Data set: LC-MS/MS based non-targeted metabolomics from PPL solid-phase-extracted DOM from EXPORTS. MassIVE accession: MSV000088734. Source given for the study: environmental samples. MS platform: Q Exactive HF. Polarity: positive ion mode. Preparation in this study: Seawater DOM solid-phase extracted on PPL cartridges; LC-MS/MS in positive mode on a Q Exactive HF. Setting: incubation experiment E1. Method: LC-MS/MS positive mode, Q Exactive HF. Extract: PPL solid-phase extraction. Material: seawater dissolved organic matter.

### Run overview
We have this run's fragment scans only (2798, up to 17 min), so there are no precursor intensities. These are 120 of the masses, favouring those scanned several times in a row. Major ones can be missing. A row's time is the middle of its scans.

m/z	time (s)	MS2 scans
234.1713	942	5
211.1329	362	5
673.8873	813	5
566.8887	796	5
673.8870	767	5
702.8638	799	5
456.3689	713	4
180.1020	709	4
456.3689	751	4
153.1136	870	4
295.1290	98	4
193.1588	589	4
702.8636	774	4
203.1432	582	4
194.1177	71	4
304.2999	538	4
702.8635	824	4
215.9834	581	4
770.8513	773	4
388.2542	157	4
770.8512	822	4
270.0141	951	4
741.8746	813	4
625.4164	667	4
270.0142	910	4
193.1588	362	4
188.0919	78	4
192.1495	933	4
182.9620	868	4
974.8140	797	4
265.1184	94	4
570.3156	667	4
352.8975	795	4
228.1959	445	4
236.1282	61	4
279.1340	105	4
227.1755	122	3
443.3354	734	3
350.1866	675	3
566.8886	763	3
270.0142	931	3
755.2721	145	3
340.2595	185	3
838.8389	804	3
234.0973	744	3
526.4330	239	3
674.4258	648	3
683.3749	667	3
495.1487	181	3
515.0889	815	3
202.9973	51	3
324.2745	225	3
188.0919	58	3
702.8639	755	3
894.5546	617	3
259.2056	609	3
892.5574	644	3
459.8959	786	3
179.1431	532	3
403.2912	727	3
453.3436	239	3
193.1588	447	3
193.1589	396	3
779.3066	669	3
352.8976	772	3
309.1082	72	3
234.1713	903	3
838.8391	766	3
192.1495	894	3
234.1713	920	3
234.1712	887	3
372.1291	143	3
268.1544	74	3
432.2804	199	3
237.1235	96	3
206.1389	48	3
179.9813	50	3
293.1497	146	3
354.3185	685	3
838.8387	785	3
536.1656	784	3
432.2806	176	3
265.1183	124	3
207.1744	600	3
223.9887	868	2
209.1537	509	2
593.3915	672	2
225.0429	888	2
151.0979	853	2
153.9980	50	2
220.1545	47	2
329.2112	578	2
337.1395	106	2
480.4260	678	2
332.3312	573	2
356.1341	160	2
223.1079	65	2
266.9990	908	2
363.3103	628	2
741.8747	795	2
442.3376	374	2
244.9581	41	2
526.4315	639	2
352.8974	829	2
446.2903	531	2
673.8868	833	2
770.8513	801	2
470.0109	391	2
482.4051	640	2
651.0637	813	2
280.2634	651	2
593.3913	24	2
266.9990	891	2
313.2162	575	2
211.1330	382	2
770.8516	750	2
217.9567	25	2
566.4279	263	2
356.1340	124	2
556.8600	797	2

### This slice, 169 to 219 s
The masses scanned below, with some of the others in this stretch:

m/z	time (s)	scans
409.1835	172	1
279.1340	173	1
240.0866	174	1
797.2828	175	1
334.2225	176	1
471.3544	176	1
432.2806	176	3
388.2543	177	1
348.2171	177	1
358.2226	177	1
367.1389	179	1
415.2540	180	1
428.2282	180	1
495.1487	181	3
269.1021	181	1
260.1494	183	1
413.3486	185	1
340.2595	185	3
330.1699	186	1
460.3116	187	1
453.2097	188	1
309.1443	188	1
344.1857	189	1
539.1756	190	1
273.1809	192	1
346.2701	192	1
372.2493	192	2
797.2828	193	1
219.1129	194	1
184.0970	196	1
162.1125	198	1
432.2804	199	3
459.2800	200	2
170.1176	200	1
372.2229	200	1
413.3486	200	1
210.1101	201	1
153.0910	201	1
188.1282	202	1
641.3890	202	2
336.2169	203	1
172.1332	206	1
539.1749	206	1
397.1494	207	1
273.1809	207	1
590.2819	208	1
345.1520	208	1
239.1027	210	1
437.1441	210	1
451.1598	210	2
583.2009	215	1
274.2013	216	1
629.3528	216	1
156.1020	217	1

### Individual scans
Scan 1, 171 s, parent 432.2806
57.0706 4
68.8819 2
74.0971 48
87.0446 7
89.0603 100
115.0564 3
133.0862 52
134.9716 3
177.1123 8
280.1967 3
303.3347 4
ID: Composition C18H42NO10+; not identified further. Confidence 1.00.
Assigned peaks:
  177.1123 = C8H17O4+
  133.0862 = C6H13O3+
  89.0603 = C4H9O2+
  87.0446 = C4H7O2+
  57.0706 = C4H9+

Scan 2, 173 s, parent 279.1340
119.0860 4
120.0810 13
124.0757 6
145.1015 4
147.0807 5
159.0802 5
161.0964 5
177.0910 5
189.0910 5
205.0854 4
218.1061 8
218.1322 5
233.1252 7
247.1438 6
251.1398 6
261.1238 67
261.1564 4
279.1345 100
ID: Best ion formula, uncertain: C14H19N2O4+. Confidence 0.82.
Assigned peaks:
  279.1345 = C14H19N2O4+ (precursor)
  261.1238 = C14H17N2O3+ loss of H2O
  251.1398 = C13H19N2O3+ loss of CO
  218.1061 = C12H14N2O2+•
  189.0910 = C12H13O2+ loss of C2H6N2O2
  177.0910 = C11H13O2+ loss of C3H6N2O2
  161.0964 = C11H13O+ loss of C3H6N2O3
  159.0802 = C11H11O+ loss of C3H8N2O3
  147.0807 = C10H11O+ loss of C4H8N2O3
  145.1015 = C11H13+ loss of C3H6N2O4
  124.0757 = C7H10NO+ loss of C7H9NO3
  120.0810 = C8H10N+ loss of C6H9NO4
  119.0860 = C9H11+ loss of C5H8N2O4

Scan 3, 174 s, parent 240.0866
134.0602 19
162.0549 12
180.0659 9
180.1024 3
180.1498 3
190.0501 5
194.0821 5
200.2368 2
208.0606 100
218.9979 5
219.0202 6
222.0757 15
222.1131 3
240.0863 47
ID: C11H14NO5+; most likely C11H13NO5 as [M+H]+. No structure assigned. Confidence 0.97.
Assigned peaks:
  240.0863 = C11H14NO5+ (precursor)
  208.0606 = C10H10NO4+ loss of CH4O
  194.0821 = C10H12NO3+ loss of CH2O2
  190.0501 = C10H8NO3+
  180.0659 = C9H10NO3+ loss of C2H4O2
  162.0549 = C9H8NO2+ loss of C2H6O3
  134.0602 = C8H8NO+ loss of C3H6O4

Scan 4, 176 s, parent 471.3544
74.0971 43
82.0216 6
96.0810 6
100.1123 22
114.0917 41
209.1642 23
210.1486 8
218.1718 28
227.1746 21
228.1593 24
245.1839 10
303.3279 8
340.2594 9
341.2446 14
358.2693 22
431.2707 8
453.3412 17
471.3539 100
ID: C24H47N4O5+; most likely C24H46N4O5 as [M+H]+. No structure assigned. Confidence 0.95.
Assigned peaks:
  471.3539 = C24H47N4O5+ (precursor)
  341.2446 = C18H33N2O4+ loss of C6H14N2O
  228.1593 = C12H22NO3+
  210.1486 = C12H20NO2+
  114.0917 = C6H12NO+
  100.1123 = C6H14N+
  96.0810 = C6H10N+
  74.0971 = C4H12N+
Structure candidates for C24H46N4O5 [M+H]+, most likely first:
  NCCCCCC(=O)NCCCCCC(=O)NCCCCCC(=O)NCCCCCC(=O)O: 52%
  none of these: 48%

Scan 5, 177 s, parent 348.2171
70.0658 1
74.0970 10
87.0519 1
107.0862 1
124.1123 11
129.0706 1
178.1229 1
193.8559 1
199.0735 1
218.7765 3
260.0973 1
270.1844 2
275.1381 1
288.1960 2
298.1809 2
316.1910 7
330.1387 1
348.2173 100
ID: Composition C20H30NO4+; not identified further. Confidence 1.00.
Assigned peaks:
  348.2173 = C20H30NO4+ (precursor)
  316.1910 = C19H26NO3+ loss of CH4O
  298.1809 = C19H24NO2+
  288.1960 = C18H26NO2+ loss of C2H4O2
  178.1229 = C11H16NO+ loss of C9H14O3
  129.0706 = C10H9+
  124.1123 = C8H14N+
  107.0862 = C8H11+
  74.0970 = C4H12N+
  70.0658 = C4H8N+

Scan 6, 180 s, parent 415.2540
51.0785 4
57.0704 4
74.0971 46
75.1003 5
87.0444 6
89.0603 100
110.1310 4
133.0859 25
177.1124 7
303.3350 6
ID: [M+H]+ of C18H38O10; best candidate, uncertain: Nonaethylene glycol, OCCOCCOCCOCCOCCOCCOCCOCCOCCO. This scan alone may not settle the call. Confidence 0.59.
Assigned peaks:
  177.1124 = C8H17O4+
  133.0859 = C6H13O3+
  89.0603 = C4H9O2+
  87.0444 = C4H7O2+
  57.0704 = C4H9+
Structure candidates for C18H38O10 [M+H]+, most likely first:
  Nonaethylene glycol, OCCOCCOCCOCCOCCOCCOCCOCCOCCO: 59%
  none of these: 41%

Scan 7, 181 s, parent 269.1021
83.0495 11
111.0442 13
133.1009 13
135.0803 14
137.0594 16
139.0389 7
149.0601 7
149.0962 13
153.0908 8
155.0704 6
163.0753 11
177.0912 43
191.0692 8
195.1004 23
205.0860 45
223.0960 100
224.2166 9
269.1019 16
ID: C13H17O6+; most likely C13H16O6 as [M+H]+. No structure assigned. Confidence 0.85.
Assigned peaks:
  269.1019 = C13H17O6+ (precursor)
  205.0860 = C12H13O3+ loss of CH2O2 + H2O
  177.0912 = C11H13O2+ loss of C2H4O4
  163.0753 = C10H11O2+ loss of C3H6O4
  155.0704 = C8H11O3+ loss of C5H6O3
  153.0908 = C9H13O2+ loss of C4H4O4
  149.0962 = C10H13O+ loss of C3H4O5
  149.0601 = C9H9O2+ loss of C4H8O4
  139.0389 = C7H7O3+ loss of C6H10O3
  137.0594 = C8H9O2+ loss of C5H8O4
  135.0803 = C9H11O+ loss of C4H6O5
  133.1009 = C10H13+ loss of C3H4O6
  111.0442 = C6H7O2+ loss of C7H10O4
  83.0495 = C5H7O+ loss of C8H10O5

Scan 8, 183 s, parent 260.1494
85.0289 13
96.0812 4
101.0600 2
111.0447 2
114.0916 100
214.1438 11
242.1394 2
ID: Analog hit: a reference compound | CCCCC(=O)NCCCCCC(=O)O | [M+H]+ | delta +43.9898 | +CO2. Ion C12H22NO5+, neutral C12H21NO5. Suggests a carboxyl group added. The link is tentative.
Assigned peaks:
  114.0916 = C6H12NO+ loss of C6H10O4
  111.0447 = C6H7O2+ loss of C6H15NO3
  101.0600 = C5H9O2+ loss of C7H13NO3
  96.0812 = C6H10N+ loss of C6H12O5
  85.0289 = C4H5O2+ loss of C8H17NO3

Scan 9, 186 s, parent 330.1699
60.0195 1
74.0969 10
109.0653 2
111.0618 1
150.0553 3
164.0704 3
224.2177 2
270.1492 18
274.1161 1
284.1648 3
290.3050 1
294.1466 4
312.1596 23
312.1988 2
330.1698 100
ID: Composition C19H24NO4+; not identified further. Confidence 1.00.
Assigned peaks:
  330.1698 = C19H24NO4+ (precursor)
  312.1596 = C19H22NO3+ loss of H2O
  284.1648 = C18H22NO2+ loss of CH2O2
  270.1492 = C17H20NO2+ loss of C2H4O2
  164.0704 = C9H10NO2+ loss of C10H14O2
  150.0553 = C8H8NO2+ loss of C11H16O2
  109.0653 = C7H9O+
  74.0969 = C4H12N+

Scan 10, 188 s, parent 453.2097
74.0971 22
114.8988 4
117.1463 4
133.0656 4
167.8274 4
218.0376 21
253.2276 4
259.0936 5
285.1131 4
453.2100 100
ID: Best ion formula, uncertain: C18H38KO10+. This ion alone may not settle the call.

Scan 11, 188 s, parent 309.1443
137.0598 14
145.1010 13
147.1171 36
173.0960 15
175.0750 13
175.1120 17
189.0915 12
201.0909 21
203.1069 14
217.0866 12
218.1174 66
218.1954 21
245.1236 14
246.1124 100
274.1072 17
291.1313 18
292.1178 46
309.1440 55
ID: Composition C15H21N2O5+; not identified further. Confidence 0.99.
Assigned peaks:
  309.1440 = C15H21N2O5+ (precursor)
  292.1178 = C15H18NO5+ loss of NH3
  274.1072 = C15H16NO4+ loss of H2O + NH3
  246.1124 = C14H16NO3+ loss of CH5NO2
  218.1174 = C13H16NO2+ loss of C2H5NO3
  217.0866 = C13H13O3+ loss of C2H8N2O2
  203.1069 = C13H15O2+ loss of C2H6N2O3
  201.0909 = C13H13O2+ loss of C2H8N2O3
  189.0915 = C12H13O2+ loss of C3H8N2O3
  175.1120 = C12H15O+ loss of C3H6N2O4
  175.0750 = C11H11O2+ loss of C4H10N2O3
  173.0960 = C12H13O+ loss of C3H8N2O4
  147.1171 = C11H15+ loss of C4H6N2O5
  145.1010 = C11H13+ loss of C4H8N2O5
  137.0598 = C8H9O2+ loss of C7H12N2O3

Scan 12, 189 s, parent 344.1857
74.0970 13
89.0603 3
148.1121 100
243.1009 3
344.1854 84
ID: Composition C20H26NO4+; not identified further. Confidence 1.00.
Assigned peaks:
  344.1854 = C20H26NO4+ (precursor)
  148.1121 = C10H14N+ loss of C10H12O4
  74.0970 = C4H12N+

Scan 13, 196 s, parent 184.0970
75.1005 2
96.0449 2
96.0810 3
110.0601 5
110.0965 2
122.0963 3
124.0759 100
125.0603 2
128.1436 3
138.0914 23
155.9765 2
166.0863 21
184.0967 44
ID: C9H14NO3+; most likely C9H13NO3 as [M+H]+. No structure assigned. Confidence 0.90.
Assigned peaks:
  184.0967 = C9H14NO3+ (precursor)
  166.0863 = C9H12NO2+ loss of H2O
  138.0914 = C8H12NO+ loss of CH2O2
  124.0759 = C7H10NO+ loss of C2H4O2
  110.0601 = C6H8NO+ loss of C3H6O2
Structure candidates for C9H13NO3 [M+H]+, most likely first:
  CC1(C)OC(=O)C2C(=O)NCCC21: 7%
  O=C(O)CC12CCCN1C(=O)CC2 (in silico): 4%
  none of these: 89%

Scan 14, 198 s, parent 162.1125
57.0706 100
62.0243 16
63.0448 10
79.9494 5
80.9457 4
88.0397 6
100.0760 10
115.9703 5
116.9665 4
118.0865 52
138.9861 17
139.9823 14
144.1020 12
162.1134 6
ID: Composition C7H16NO3+; not identified further. Confidence 1.00. Class: Carboxylic acids and derivatives.
Assigned peaks:
  162.1134 = C7H16NO3+ (precursor)
  144.1020 = C7H14NO2+ loss of H2O
  118.0865 = C5H12NO2+ loss of C2H4O
  100.0760 = C5H10NO+ loss of C2H6O2
  88.0397 = C3H6NO2+ loss of C4H10O
  63.0448 = C2H7O2+ loss of C5H9NO
  62.0243 = CH4NO2+ loss of C6H12O
  57.0706 = C4H9+ loss of C3H7NO3

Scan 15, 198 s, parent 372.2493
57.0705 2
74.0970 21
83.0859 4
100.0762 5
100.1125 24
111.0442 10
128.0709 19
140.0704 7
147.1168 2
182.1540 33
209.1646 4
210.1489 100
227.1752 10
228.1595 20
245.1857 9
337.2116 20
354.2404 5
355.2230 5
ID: C18H34N3O5+; most likely C18H33N3O5 as [M+H]+. No structure assigned. Confidence 0.76.
Assigned peaks:
  355.2230 = C18H31N2O5+ loss of NH3
  354.2404 = C18H32N3O4+ loss of H2O
  245.1857 = C12H25N2O3+ loss of C6H9NO2
  228.1595 = C12H22NO3+ loss of C6H12N2O2
  227.1752 = C12H23N2O2+ loss of C6H11NO3
  210.1489 = C12H20NO2+ loss of C6H14N2O3
  209.1646 = C12H21N2O+ loss of C6H13NO4
  182.1540 = C11H20NO+ loss of C7H14N2O4
  140.0704 = C7H10NO2+
  128.0709 = C6H10NO2+
  111.0442 = C6H7O2+
  100.1125 = C6H14N+
  100.0762 = C5H10NO+
  74.0970 = C4H12N+

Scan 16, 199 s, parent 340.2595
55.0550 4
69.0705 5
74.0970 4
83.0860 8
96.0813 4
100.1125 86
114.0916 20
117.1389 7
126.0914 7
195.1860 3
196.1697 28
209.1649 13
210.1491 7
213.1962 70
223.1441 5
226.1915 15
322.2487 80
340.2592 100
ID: C18H34N3O3+; most likely C18H33N3O3 as [M+H]+. No structure assigned. Confidence 0.91.
Assigned peaks:
  340.2592 = C18H34N3O3+ (precursor)
  226.1915 = C12H24N3O+ loss of C6H10O2
  223.1441 = C12H19N2O2+ loss of C6H15NO
  213.1962 = C12H25N2O+ loss of C6H9NO2
  210.1491 = C12H20NO2+ loss of C6H14N2O
  209.1649 = C12H21N2O+ loss of C6H13NO2
  196.1697 = C12H22NO+ loss of C6H12N2O2
  126.0914 = C7H12NO+
  117.1389 = C6H17N2+
  114.0916 = C6H12NO+
  100.1125 = C6H14N+
  96.0813 = C6H10N+
  83.0860 = C6H11+
  74.0970 = C4H12N+
  69.0705 = C5H9+
  55.0550 = C4H7+
Structure candidates for C18H33N3O3 [M+H]+, most likely first:
  O=C1CCCCCNC(=O)CCCCC(=O)NCCCCCCN1 (in silico): 17%
  O=C1CCCCCNC(=O)CCCCCNC(=O)CCCCCN1: 12%
  none of these: 71%

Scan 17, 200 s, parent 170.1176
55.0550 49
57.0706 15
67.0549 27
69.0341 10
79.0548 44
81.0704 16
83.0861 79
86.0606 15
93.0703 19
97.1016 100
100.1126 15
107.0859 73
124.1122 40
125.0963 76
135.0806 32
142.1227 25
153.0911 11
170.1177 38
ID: Level 3: related to the [M+H-H2O]+ ion of Azelaic acid, O=C(O)CCCCCCCC(=O)O, with +HN -O (-0.9840 Da). That gives C9H16NO2+. Treat the relationship as a lead only.
Assigned peaks:
  170.1177 = C9H16NO2+ (precursor)
  135.0806 = C9H11O+ loss of H2O + NH3
  125.0963 = C8H13O+ loss of CH3NO
  124.1122 = C8H14N+ loss of CH2O2
  107.0859 = C8H11+ loss of CH5NO2
  100.1126 = C6H14N+ loss of C3H2O2
  97.1016 = C7H13+ loss of C2H3NO2
  93.0703 = C7H9+ loss of C2H7NO2
  86.0606 = C4H8NO+ loss of C5H8O
  83.0861 = C6H11+ loss of C3H5NO2
  81.0704 = C6H9+ loss of C3H7NO2
  79.0548 = C6H7+ loss of C3H9NO2
  69.0341 = C4H5O+ loss of C5H11NO
  67.0549 = C5H7+ loss of C4H9NO2
  55.0550 = C4H7+ loss of C5H9NO2

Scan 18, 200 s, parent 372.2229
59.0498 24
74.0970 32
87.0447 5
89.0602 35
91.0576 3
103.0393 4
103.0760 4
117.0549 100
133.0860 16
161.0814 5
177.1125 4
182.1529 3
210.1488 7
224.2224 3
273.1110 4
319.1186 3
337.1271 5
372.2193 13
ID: Composition C15H34NO9+; not identified further. Confidence 0.99.
Assigned peaks:
  210.1488 = C12H20NO2+
  177.1125 = C8H17O4+ loss of C7H17NO5
  161.0814 = C7H13O4+
  133.0860 = C6H13O3+
  117.0549 = C5H9O3+
  103.0393 = C4H7O3+
  89.0602 = C4H9O2+
  87.0447 = C4H7O2+
  59.0498 = C3H7O+

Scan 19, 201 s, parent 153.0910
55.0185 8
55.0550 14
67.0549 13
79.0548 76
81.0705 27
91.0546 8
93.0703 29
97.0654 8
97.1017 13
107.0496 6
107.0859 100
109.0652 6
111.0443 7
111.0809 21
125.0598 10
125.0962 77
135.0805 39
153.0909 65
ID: Composition C9H13O2+; not identified further. Confidence 1.00.
Assigned peaks:
  153.0909 = C9H13O2+ (precursor)
  135.0805 = C9H11O+ loss of H2O
  125.0962 = C8H13O+ loss of CO
  125.0598 = C7H9O2+ loss of C2H4
  111.0809 = C7H11O+ loss of C2H2O
  111.0443 = C6H7O2+ loss of C3H6
  109.0652 = C7H9O+ loss of C2H4O
  107.0859 = C8H11+ loss of CH2O2
  107.0496 = C7H7O+ loss of C2H6O
  97.1017 = C7H13+ loss of C2O2
  97.0654 = C6H9O+ loss of C3H4O
  93.0703 = C7H9+ loss of C2H4O2
  91.0546 = C7H7+ loss of C2H6O2
  81.0705 = C6H9+ loss of C3H4O2
  79.0548 = C6H7+ loss of C3H6O2
  67.0549 = C5H7+ loss of C4H6O2
  55.0550 = C4H7+ loss of C5H6O2
  55.0185 = C3H3O+ loss of C6H10O

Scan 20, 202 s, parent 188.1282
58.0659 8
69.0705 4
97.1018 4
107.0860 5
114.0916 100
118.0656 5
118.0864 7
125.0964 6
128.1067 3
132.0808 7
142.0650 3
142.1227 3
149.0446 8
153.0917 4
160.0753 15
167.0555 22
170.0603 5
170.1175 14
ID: Composition C9H18NO3+; not identified further. Confidence 0.99.
Assigned peaks:
  170.1175 = C9H16NO2+ loss of H2O
  153.0917 = C9H13O2+ loss of H2O + NH3
  125.0964 = C8H13O+ loss of CH5NO2
  118.0864 = C5H12NO2+ loss of C4H6O
  118.0656 = C8H8N+
  114.0916 = C6H12NO+ loss of C3H6O2
  107.0860 = C8H11+
  58.0659 = C3H8N+ loss of C6H10O3

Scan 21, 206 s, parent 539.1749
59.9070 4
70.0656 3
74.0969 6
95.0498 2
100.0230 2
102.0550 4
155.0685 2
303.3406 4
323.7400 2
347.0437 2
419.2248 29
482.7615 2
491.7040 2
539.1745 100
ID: Fragments with one fitting formula: 102.0550 C4H8NO2+, 95.0498 C6H7O+, 74.0969 C4H12N+, 70.0656 C4H8N+.

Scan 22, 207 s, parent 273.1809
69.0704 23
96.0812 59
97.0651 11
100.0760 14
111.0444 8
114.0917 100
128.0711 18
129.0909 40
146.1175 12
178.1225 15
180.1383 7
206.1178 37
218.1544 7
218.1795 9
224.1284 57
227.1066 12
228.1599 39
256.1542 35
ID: C13H25N2O4+; most likely C13H24N2O4 as [M+H]+. No structure assigned. Confidence 0.95.
Assigned peaks:
  256.1542 = C13H22NO4+ loss of NH3
  228.1599 = C12H22NO3+ loss of CH3NO
  224.1284 = C12H18NO3+
  206.1178 = C12H16NO2+
  180.1383 = C11H18NO+ loss of C2H7NO3
  178.1225 = C11H16NO+
  146.1175 = C7H16NO2+ loss of C6H9NO2
  129.0909 = C7H13O2+ loss of C6H12N2O2
  128.0711 = C6H10NO2+ loss of C7H15NO2
  114.0917 = C6H12NO+ loss of C7H13NO3
  111.0444 = C6H7O2+ loss of C7H18N2O2
  100.0760 = C5H10NO+ loss of C8H15NO3
  97.0651 = C6H9O+ loss of C7H16N2O3
  96.0812 = C6H10N+ loss of C7H15NO4
  69.0704 = C5H9+
Structure candidates for C13H24N2O4 [M+H]+, most likely first:
  COC(=O)CCCCCNC(=O)CCCCC(N)=O (in silico): 19%
  none of these: 81%

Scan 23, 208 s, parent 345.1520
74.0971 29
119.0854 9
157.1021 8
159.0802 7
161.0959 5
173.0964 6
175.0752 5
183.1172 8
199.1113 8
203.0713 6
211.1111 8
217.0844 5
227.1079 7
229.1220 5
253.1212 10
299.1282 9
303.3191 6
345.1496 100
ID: Fragments with one fitting formula: 119.0854 C9H11+, 74.0971 C4H12N+.

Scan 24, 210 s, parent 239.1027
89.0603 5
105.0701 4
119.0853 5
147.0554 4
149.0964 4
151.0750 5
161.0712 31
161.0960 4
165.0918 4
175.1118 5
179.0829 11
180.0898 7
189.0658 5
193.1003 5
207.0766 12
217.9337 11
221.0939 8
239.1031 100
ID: C11H15N2O4+; most likely C11H14N2O4 as [M+H]+. No structure assigned. Confidence 0.94.
Assigned peaks:
  239.1031 = C11H15N2O4+ (precursor)
  207.0766 = C10H11N2O3+ loss of CH4O
  189.0658 = C10H9N2O2+
  180.0898 = C9H12N2O2+•
  179.0829 = C9H11N2O2+ loss of C2H4O2
  165.0918 = C10H13O2+ loss of CH2N2O2
  161.0712 = C9H9N2O+ loss of C2H6O3
  151.0750 = C9H11O2+ loss of C2H4N2O2
  149.0964 = C10H13O+ loss of CH2N2O3
  147.0554 = C8H7N2O+ loss of C3H8O3
  119.0853 = C9H11+ loss of C2H4N2O4
  105.0701 = C8H9+ loss of C3H6N2O4
  89.0603 = C4H9O2+ loss of C7H6N2O2
Structure candidates for C11H14N2O4 [M+H]+, most likely first:
  3-[5-(3-methoxy-3-oxopropyl)pyrazin-2-yl]propanoic acid, COC(=O)CCc1cnc(CCC(=O)O)cn1: 17%
  none of these: 83%

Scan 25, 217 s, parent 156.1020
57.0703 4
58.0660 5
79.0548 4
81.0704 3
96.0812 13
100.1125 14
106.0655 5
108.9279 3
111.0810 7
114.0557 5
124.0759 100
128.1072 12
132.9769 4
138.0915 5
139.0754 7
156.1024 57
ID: Composition C8H14NO2+; not identified further. Confidence 1.00.
Assigned peaks:
  156.1024 = C8H14NO2+ (precursor)
  139.0754 = C8H11O2+ loss of NH3
  138.0915 = C8H12NO+ loss of H2O
  128.1072 = C7H14NO+ loss of CO
  124.0759 = C7H10NO+ loss of CH4O
  114.0557 = C5H8NO2+ loss of C3H6
  111.0810 = C7H11O+ loss of CH3NO
  106.0655 = C7H8N+
  100.1125 = C6H14N+ loss of C2O2
  96.0812 = C6H10N+ loss of C2H4O2
  79.0548 = C6H7+ loss of C2H7NO2
  58.0660 = C3H8N+ loss of C5H6O2

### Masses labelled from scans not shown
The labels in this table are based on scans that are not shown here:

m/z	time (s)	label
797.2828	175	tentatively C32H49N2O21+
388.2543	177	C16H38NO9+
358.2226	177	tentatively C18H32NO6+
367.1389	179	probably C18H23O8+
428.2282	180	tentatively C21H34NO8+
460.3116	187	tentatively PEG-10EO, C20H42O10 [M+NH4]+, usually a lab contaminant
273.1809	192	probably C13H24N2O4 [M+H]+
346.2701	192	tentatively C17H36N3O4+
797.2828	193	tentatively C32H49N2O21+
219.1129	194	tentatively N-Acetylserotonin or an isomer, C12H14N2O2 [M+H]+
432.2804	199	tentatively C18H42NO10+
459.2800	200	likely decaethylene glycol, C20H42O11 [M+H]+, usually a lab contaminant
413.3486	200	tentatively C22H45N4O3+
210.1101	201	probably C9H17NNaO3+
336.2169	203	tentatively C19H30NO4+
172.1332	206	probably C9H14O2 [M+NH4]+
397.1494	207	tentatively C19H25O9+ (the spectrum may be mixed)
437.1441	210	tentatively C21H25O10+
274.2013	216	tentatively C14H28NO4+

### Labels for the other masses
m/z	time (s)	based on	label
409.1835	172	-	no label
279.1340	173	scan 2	tentatively C14H19N2O4+
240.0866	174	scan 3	probably C11H13NO5 [M+H]+
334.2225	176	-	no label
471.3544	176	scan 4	probably C24H46N4O5 [M+H]+
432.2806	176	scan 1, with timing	probably [M+NH4]+ of the molecule that gives 415.2540 (tentatively Nonaethylene glycol), usually a lab contaminant
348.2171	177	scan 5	C20H30NO4+
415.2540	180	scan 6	tentatively Nonaethylene glycol, C18H38O10 [M+H]+, usually a lab contaminant
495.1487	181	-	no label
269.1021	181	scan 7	probably C13H16O6 [M+H]+
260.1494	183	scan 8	probably C12H21NO5 [M+H]+
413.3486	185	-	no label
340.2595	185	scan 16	probably C18H33N3O3 [M+H]+
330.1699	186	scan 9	C19H24NO4+
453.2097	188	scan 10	tentatively C18H38KO10+
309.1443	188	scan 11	C15H21N2O5+
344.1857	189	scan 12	C20H26NO4+
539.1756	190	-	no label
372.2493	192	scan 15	probably C18H33N3O5 [M+H]+
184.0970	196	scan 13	probably C9H13NO3 [M+H]+
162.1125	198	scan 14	C7H16NO3+
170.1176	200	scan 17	C9H16NO2+
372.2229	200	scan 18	C15H34NO9+
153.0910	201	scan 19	C9H13O2+
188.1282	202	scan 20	C9H18NO3+
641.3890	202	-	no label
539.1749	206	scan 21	no label
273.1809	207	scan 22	probably C13H24N2O4 [M+H]+
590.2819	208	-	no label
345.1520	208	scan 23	no label
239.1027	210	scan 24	probably C11H14N2O4 [M+H]+
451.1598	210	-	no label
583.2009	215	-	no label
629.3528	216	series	probably an ethoxylated polymer, one of a series 44.026 Da apart in neutral mass
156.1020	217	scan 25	C8H14NO2+

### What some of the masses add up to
- At 180 s, 2 masses probably come from one molecule, tentatively Nonaethylene glycol (C18H38O10), usually a lab contaminant: 415.2540 [M+H]+ and 432.2806 [M+NH4]+.